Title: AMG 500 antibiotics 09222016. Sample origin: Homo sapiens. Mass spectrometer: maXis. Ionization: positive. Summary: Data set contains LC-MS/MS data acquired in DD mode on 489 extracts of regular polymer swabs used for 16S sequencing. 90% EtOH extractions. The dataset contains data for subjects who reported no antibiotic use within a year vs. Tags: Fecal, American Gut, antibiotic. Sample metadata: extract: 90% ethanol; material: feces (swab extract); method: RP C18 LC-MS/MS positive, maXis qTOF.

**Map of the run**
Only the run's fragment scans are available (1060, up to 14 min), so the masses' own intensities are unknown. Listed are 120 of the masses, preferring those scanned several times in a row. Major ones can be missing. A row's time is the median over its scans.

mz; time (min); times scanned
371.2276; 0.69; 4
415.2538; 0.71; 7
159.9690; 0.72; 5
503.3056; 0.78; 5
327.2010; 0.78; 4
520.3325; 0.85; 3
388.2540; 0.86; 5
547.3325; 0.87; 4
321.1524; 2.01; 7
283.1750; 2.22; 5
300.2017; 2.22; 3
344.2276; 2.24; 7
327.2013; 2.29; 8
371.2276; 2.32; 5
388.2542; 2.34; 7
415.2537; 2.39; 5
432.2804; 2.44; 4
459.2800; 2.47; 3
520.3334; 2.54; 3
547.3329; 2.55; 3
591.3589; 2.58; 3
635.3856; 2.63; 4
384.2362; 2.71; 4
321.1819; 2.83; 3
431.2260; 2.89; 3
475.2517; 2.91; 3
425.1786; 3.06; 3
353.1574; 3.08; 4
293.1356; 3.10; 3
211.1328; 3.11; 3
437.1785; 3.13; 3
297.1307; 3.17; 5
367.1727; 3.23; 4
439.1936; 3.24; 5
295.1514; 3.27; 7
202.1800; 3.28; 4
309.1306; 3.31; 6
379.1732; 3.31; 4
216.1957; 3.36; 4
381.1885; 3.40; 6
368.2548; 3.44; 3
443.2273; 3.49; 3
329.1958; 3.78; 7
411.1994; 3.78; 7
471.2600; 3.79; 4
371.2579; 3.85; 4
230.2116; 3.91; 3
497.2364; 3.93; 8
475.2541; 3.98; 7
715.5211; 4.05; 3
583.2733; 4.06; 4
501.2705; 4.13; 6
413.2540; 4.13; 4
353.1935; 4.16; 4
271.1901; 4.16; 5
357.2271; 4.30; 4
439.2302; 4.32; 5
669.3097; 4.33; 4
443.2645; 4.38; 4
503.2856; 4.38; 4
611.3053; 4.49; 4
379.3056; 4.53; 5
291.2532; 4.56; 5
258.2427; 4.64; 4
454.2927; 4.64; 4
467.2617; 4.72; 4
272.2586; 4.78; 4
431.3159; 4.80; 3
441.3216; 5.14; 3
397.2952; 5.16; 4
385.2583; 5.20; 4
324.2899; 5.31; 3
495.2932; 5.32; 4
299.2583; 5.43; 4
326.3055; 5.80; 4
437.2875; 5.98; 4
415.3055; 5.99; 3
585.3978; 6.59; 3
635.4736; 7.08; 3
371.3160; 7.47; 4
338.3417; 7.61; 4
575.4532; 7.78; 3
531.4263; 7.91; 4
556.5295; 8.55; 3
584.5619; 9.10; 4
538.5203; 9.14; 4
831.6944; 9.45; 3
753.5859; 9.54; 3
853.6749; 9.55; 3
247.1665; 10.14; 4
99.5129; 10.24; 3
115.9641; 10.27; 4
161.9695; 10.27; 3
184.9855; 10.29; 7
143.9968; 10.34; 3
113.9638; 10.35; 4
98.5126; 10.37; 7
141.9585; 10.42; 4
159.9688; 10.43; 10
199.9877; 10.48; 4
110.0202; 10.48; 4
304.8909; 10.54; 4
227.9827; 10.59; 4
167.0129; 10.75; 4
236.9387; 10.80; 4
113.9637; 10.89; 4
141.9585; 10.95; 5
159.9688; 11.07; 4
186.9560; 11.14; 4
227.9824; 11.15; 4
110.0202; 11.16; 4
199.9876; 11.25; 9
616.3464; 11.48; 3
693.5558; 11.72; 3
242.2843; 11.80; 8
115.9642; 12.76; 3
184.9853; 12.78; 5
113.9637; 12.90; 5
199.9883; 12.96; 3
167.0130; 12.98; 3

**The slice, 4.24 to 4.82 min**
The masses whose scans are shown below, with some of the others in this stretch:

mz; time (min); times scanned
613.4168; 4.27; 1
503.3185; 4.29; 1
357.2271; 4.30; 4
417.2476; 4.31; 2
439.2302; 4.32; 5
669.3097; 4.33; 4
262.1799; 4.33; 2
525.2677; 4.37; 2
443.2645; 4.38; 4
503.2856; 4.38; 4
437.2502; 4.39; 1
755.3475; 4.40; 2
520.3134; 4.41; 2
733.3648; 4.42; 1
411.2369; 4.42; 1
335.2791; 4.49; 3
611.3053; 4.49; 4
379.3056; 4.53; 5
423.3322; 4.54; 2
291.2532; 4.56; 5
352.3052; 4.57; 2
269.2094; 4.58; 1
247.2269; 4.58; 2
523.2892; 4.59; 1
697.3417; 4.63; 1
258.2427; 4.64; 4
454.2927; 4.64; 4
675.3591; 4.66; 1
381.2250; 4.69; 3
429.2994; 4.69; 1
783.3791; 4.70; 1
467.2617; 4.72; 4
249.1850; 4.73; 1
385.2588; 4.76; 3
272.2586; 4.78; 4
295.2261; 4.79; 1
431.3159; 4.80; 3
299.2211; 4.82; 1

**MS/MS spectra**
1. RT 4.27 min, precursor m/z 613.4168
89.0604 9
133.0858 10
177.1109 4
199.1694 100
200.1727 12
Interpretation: Tentatively CCCCCCCCCC(=O)OCCOCCOCCOCCOCCOCCOCCOCCOCCOCCO (C30H60O12, [M+H]+). (p = 0.70). Likely class: Fatty Acyls.
Ranked candidates for C30H60O12 [M+H]+:
  70% CCCCCCCCCC(=O)OCCOCCOCCOCCOCCOCCOCCOCCOCCOCCO
  30% none of these
Peak formulas, by exact mass:
  89.0604 C4H9O2+
  133.0858 C6H13O3+
  199.1694 C12H23O2+

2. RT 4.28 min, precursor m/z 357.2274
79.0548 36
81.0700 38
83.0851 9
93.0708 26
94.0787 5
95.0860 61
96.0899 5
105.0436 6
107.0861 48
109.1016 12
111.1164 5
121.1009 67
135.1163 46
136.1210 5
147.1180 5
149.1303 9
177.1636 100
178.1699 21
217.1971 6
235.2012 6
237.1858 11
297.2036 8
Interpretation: Likely formula C19H32O6 ([M+H]+, ion C19H33O6+). (p = 0.97).
Peak formulas, by exact mass:
  79.0548 C6H7+
  81.0700 C6H9+
  83.0851 C6H11+
  93.0708 C7H9+
  95.0860 C7H11+
  107.0861 C8H11+
  109.1016 C8H13+
  111.1164 C8H15+
  121.1009 C9H13+
  135.1163 C10H15+
  177.1636 C13H21+
  237.1858 C15H25O2+

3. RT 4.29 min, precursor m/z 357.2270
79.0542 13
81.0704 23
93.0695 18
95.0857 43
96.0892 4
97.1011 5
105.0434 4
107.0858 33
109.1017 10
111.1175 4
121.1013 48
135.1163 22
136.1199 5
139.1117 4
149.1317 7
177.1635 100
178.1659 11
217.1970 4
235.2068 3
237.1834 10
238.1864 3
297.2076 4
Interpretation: Likely formula C19H32O6 ([M+H]+, ion C19H33O6+). (p = 0.97).
Peak formulas, by exact mass:
  79.0542 C6H7+
  81.0704 C6H9+
  93.0695 C7H9+
  95.0857 C7H11+
  97.1011 C7H13+
  107.0858 C8H11+
  109.1017 C8H13+
  121.1013 C9H13+
  135.1163 C10H15+
  139.1117 C9H15O+
  149.1317 C11H17+
  177.1635 C13H21+
  237.1834 C15H25O2+
  297.2076 C17H29O4+ (loss of C2H4O2)

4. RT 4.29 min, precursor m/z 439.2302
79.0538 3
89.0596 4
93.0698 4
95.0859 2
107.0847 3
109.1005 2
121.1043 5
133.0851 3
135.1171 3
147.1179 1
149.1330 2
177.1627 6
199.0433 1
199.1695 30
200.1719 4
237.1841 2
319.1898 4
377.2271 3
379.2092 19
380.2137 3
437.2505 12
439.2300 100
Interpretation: Likely formula C21H36O8 ([M+Na]+, ion C21H36NaO8+). (p = 0.90). Likely class: Carboxylic acids and derivatives.
Ranked candidates for C21H36O8 [M+Na]+:
  16% [(2S,3S,4R)-2,3,4-triacetyloxytridecyl] acetate, CCCCCCCCCC(OC(C)=O)C(OC(C)=O)C(COC(C)=O)OC(C)=O
  9% [7-acetyloxy-4,4-bis(3-acetyloxypropyl)heptyl] acetate, CC(=O)OCCCC(CCCOC(C)=O)(CCCOC(C)=O)CCCOC(C)=O
  75% none of these
Peak formulas, by exact mass:
  79.0538 C6H7+
  89.0596 C4H9O2+
  93.0698 C7H9+
  95.0859 C7H11+
  107.0847 C8H11+
  109.1005 C8H13+
  133.0851 C6H13O3+
  135.1171 C10H15+
  149.1330 C11H17+
  177.1627 C13H21+
  199.1695 C12H23O2+
  237.1841 C15H25O2+
  379.2092 C19H32NaO6+ (loss of C2H4O2)
  439.2300 C21H36NaO8+ precursor

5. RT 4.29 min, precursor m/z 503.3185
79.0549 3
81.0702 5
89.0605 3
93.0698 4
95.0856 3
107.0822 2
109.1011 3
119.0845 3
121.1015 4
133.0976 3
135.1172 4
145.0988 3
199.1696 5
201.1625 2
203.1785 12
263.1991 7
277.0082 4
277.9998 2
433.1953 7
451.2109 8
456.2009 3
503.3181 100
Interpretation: By mass alone: 135.1172 C10H15+, 121.1015 C9H13+, 109.1011 C8H13+, 95.0856 C7H11+, 93.0698 C7H9+, 89.0605 C4H9O2+, 81.0702 C6H9+, 79.0549 C6H7+. Formula: undetermined. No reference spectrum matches.

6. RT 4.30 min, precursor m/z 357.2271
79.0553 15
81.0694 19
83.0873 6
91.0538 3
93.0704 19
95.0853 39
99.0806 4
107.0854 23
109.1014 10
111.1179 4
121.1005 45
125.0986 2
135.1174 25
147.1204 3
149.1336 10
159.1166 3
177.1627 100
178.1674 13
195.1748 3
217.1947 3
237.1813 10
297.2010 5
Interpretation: Likely formula C19H32O6 ([M+H]+, ion C19H33O6+). (p = 0.98).
Peak formulas, by exact mass:
  81.0694 C6H9+
  93.0704 C7H9+
  95.0853 C7H11+
  99.0806 C6H11O+
  107.0854 C8H11+
  109.1014 C8H13+
  121.1005 C9H13+
  135.1174 C10H15+
  177.1627 C13H21+

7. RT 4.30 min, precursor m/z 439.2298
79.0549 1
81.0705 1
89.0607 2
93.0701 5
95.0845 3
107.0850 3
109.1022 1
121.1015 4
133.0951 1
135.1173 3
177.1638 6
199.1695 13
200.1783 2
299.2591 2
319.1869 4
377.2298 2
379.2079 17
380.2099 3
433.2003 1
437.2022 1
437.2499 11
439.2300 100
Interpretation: Likely formula C21H36O8 ([M+Na]+, ion C21H36NaO8+). (p = 0.96). Likely class: Carboxylic acids and derivatives.
Peak formulas, by exact mass:
  79.0549 C6H7+
  81.0705 C6H9+
  89.0607 C4H9O2+
  93.0701 C7H9+
  95.0845 C7H11+
  107.0850 C8H11+
  121.1015 C9H13+
  135.1173 C10H15+
  177.1638 C13H21+
  199.1695 C12H23O2+
  299.2591 C18H35O3+
  319.1869 C17H28NaO4+
  377.2298 C20H34NaO5+ (loss of CH2O3)
  379.2079 C19H32NaO6+ (loss of C2H4O2)
  439.2300 C21H36NaO8+ precursor

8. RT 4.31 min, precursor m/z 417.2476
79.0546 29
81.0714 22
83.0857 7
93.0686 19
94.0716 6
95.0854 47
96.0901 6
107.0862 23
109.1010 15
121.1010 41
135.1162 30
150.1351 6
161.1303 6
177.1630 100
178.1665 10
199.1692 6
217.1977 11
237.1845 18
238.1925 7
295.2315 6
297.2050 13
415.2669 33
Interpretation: Comes out with scan 4, and together they fit one molecule, C21H36O8, as [M+Na]+ there and [M+H]+ here. The ion is then C21H37O8+.
Peak formulas, by exact mass:
  79.0546 C6H7+
  83.0857 C6H11+
  95.0854 C7H11+
  107.0862 C8H11+
  109.1010 C8H13+
  121.1010 C9H13+
  135.1162 C10H15+
  177.1630 C13H21+
  237.1845 C15H25O2+

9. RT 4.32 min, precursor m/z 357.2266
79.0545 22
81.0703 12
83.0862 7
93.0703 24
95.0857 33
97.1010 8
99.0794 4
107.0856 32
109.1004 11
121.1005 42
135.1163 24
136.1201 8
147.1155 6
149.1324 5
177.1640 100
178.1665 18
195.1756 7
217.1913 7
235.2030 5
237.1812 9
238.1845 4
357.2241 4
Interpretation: Likely formula C19H32O6 ([M+H]+, ion C19H33O6+). (p = 0.97).
Peak formulas, by exact mass:
  79.0545 C6H7+
  81.0703 C6H9+
  83.0862 C6H11+
  93.0703 C7H9+
  95.0857 C7H11+
  97.1010 C7H13+
  99.0794 C6H11O+
  107.0856 C8H11+
  109.1004 C8H13+
  121.1005 C9H13+
  135.1163 C10H15+
  149.1324 C11H17+
  177.1640 C13H21+
  195.1756 C13H23O+
  357.2241 C19H33O6+ precursor

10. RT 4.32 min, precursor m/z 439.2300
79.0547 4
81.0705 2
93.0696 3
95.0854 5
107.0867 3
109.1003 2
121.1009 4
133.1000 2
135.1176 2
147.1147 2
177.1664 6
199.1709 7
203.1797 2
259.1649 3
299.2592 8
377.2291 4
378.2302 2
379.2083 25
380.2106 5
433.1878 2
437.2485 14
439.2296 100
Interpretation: Likely formula C21H36O8 ([M+Na]+, ion C21H36NaO8+). (p = 0.95).
Peak formulas, by exact mass:
  79.0547 C6H7+
  81.0705 C6H9+
  93.0696 C7H9+
  95.0854 C7H11+
  109.1003 C8H13+
  121.1009 C9H13+
  135.1176 C10H15+
  203.1797 C15H23+
  299.2592 C18H35O3+
  377.2291 C20H34NaO5+ (loss of CH2O3)
  379.2083 C19H32NaO6+ (loss of C2H4O2)
  439.2296 C21H36NaO8+ precursor

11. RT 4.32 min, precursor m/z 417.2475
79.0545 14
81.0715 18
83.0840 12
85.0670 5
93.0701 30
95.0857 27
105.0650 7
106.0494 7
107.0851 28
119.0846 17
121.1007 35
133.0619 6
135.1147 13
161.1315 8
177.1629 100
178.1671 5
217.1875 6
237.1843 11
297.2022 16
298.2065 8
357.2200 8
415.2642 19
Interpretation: Comes out with scan 4, and the two masses fit one molecule, C21H36O8, as [M+Na]+ there and [M+H]+ here. The ion is then C21H37O8+.
Peak formulas, by exact mass:
  79.0545 C6H7+
  93.0701 C7H9+
  95.0857 C7H11+
  107.0851 C8H11+
  119.0846 C9H11+
  121.1007 C9H13+
  161.1315 C12H17+
  177.1629 C13H21+
  237.1843 C15H25O2+

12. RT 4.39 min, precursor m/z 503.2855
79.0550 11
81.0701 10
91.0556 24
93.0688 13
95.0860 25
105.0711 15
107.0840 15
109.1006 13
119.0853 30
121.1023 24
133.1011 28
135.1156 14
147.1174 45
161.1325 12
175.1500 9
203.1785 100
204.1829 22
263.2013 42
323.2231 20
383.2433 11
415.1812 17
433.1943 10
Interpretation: Composition C25H43O10+; not identified further. This ion alone may not settle the call. (p = 0.90).
Peak formulas, by exact mass:
  79.0550 C6H7+
  81.0701 C6H9+
  93.0688 C7H9+
  95.0860 C7H11+
  109.1006 C8H13+
  119.0853 C9H11+
  133.1011 C10H13+
  147.1174 C11H15+
  161.1325 C12H17+
  203.1785 C15H23+
  263.2013 C17H27O2+
  323.2231 C19H31O4+
  383.2433 C21H35O6+

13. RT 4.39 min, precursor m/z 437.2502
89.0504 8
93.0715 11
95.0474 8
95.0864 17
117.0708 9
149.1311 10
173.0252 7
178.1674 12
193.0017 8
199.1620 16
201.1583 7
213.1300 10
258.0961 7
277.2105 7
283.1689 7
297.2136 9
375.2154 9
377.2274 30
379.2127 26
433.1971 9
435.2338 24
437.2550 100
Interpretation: Precursor loses C2H4O2 to 377.2274. By mass alone: 117.0708 C9H9+, 95.0864 C7H11+. Formula: undetermined. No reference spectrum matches.

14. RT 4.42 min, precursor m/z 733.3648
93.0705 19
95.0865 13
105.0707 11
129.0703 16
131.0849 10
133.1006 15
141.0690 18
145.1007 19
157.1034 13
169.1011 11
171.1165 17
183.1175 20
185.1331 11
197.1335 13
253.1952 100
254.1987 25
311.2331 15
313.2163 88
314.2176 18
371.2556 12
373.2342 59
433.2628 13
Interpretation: By mass alone: 171.1165 C13H15+, 169.1011 C13H13+, 145.1007 C11H13+, 133.1006 C10H13+, 131.0849 C10H11+, 129.0703 C10H9+, 105.0707 C8H9+, 95.0865 C7H11+, 93.0705 C7H9+. Formula: undetermined. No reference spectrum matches.

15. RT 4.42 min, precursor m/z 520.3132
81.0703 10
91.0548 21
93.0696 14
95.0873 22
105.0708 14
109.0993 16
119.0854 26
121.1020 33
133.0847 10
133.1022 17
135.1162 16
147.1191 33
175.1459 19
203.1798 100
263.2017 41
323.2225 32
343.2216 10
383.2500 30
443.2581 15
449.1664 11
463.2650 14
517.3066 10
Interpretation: Composition C25H46NO10+; not identified further. (p = 0.99).
Peak formulas, by exact mass:
  81.0703 C6H9+
  91.0548 C7H7+
  93.0696 C7H9+
  105.0708 C8H9+
  119.0854 C9H11+
  121.1020 C9H13+
  135.1162 C10H15+
  203.1798 C15H23+
  263.2017 C17H27O2+
  323.2225 C19H31O4+

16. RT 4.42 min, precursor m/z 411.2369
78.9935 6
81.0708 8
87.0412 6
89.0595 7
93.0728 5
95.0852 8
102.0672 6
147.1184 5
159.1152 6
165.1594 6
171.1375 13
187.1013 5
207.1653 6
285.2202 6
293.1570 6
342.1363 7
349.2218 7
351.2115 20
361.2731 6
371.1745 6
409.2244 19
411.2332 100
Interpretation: By mass alone: 95.0852 C7H11+, 89.0595 C4H9O2+, 81.0708 C6H9+. Formula: undetermined. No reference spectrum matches.

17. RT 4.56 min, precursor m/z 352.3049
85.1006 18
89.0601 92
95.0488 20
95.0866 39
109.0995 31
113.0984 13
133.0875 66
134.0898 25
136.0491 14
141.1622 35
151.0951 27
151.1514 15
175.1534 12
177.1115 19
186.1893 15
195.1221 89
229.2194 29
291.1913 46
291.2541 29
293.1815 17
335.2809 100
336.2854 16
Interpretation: Best ion formula, uncertain: C18H42NO5+. This ion alone may not settle the call.

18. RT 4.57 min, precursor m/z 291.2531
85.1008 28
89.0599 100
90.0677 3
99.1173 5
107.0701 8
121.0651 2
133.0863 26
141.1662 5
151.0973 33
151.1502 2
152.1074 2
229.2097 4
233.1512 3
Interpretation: Likely formula C16H34O4 ([M+H]+, ion C16H35O4+). (p = 0.98). Likely class: Organooxygen compounds.
Peak formulas, by exact mass:
  85.1008 C6H13+
  99.1173 C7H15+
  107.0701 C4H11O3+
  151.0973 C6H15O4+

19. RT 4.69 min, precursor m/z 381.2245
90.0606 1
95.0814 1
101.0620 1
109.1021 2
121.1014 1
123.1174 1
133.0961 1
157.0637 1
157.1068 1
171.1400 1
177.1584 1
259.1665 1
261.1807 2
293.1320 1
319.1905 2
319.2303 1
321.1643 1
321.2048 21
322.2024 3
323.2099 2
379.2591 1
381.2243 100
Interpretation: Likely formula C19H34O6 ([M+Na]+, ion C19H34NaO6+). (p = 0.94).
Peak formulas, by exact mass:
  109.1021 C8H13+
  121.1014 C9H13+
  261.1807 C15H26NaO2+
  381.2243 C19H34NaO6+ precursor

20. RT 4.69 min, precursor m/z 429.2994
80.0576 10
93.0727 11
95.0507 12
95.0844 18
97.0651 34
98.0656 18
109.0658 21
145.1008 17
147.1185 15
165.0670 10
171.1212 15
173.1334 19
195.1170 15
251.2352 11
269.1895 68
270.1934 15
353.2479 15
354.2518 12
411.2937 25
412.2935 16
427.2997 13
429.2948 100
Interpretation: By mass alone: 173.1334 C13H17+, 145.1008 C11H13+, 97.0651 C6H9O+. Formula: undetermined. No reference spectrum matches.

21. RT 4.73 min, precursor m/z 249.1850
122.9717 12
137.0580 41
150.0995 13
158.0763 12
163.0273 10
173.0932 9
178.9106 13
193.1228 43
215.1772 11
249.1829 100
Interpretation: Composition C16H25O2+; not identified further. A better scan would help confirm this.

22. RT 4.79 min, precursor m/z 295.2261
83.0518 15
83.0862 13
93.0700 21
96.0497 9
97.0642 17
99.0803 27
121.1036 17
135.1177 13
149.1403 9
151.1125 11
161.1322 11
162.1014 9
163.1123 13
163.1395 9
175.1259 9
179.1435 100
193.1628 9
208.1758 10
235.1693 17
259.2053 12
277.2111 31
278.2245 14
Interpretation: Composition C18H31O3+; not identified further. (p = 1.00).
Peak formulas, by exact mass:
  83.0862 C6H11+
  93.0700 C7H9+
  97.0642 C6H9O+
  99.0803 C6H11O+
  135.1177 C10H15+
  151.1125 C10H15O+
  161.1322 C12H17+
  163.1123 C11H15O+
  179.1435 C12H19O+
  235.1693 C15H23O2+ (loss of C3H8O)
  259.2053 C18H27O+ (loss of 2 H2O)
  278.2245 C18H30O2+•

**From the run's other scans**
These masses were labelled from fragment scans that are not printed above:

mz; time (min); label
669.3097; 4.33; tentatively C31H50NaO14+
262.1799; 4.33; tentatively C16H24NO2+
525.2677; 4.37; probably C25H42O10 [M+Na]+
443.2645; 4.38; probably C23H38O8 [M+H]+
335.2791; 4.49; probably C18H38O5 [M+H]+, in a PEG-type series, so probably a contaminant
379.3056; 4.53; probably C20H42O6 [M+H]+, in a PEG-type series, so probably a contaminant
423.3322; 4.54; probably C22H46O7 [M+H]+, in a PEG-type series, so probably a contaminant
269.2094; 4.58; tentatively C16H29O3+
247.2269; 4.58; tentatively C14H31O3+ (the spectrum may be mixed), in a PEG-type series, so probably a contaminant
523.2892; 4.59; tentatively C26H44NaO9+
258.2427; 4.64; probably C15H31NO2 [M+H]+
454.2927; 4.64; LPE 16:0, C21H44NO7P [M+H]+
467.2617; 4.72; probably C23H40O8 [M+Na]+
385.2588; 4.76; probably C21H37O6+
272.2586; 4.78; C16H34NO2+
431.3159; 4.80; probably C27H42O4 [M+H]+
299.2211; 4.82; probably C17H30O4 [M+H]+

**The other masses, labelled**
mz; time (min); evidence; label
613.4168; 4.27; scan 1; tentatively CCCCCCCCCC(=O)OCCOCCOCCOCCOCCOCCOCCOCCOCCOCCO, C30H60O12 [M+H]+, usually a lab contaminant
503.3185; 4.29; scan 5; no label
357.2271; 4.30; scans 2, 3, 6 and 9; probably C19H32O6 [M+H]+
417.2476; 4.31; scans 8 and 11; probably C21H36O8 [M+H]+
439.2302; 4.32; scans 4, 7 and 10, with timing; probably [M+Na]+ of the molecule that gives 417.2476 (C21H36O8)
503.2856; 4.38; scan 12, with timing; probably [M+H]+ of the molecule that gives 525.2677 (C25H42O10)
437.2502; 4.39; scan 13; no label
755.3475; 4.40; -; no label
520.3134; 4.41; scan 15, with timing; probably [M+NH4]+ of the molecule that gives 525.2677 (C25H42O10)
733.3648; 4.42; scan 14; no label
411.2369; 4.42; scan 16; no label
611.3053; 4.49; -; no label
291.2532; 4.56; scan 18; probably C16H34O4 [M+H]+, in a PEG-type series, so probably a contaminant
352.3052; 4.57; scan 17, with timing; probably [M+NH4]+ of the molecule that gives 335.2791 (C18H38O5), in a PEG-type series, so probably a contaminant
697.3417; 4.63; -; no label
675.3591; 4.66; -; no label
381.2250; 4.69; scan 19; probably C19H34O6 [M+Na]+
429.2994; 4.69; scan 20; no label
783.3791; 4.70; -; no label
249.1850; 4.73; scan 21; probably C16H25O2+
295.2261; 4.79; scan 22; C18H31O3+

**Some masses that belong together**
- At 4.31 min, 2 masses probably come from one molecule, C21H36O8: 417.2476 [M+H]+ and 439.2302 [M+Na]+.
- At 4.37 min, 3 masses probably come from one molecule, C25H42O10: 525.2677 [M+Na]+, 503.2856 [M+H]+ and 520.3134 [M+NH4]+.
- At 4.49 min, 2 masses probably come from one molecule, C18H38O5, in a PEG-type series, so probably a contaminant: 335.2791 [M+H]+ and 352.3052 [M+NH4]+.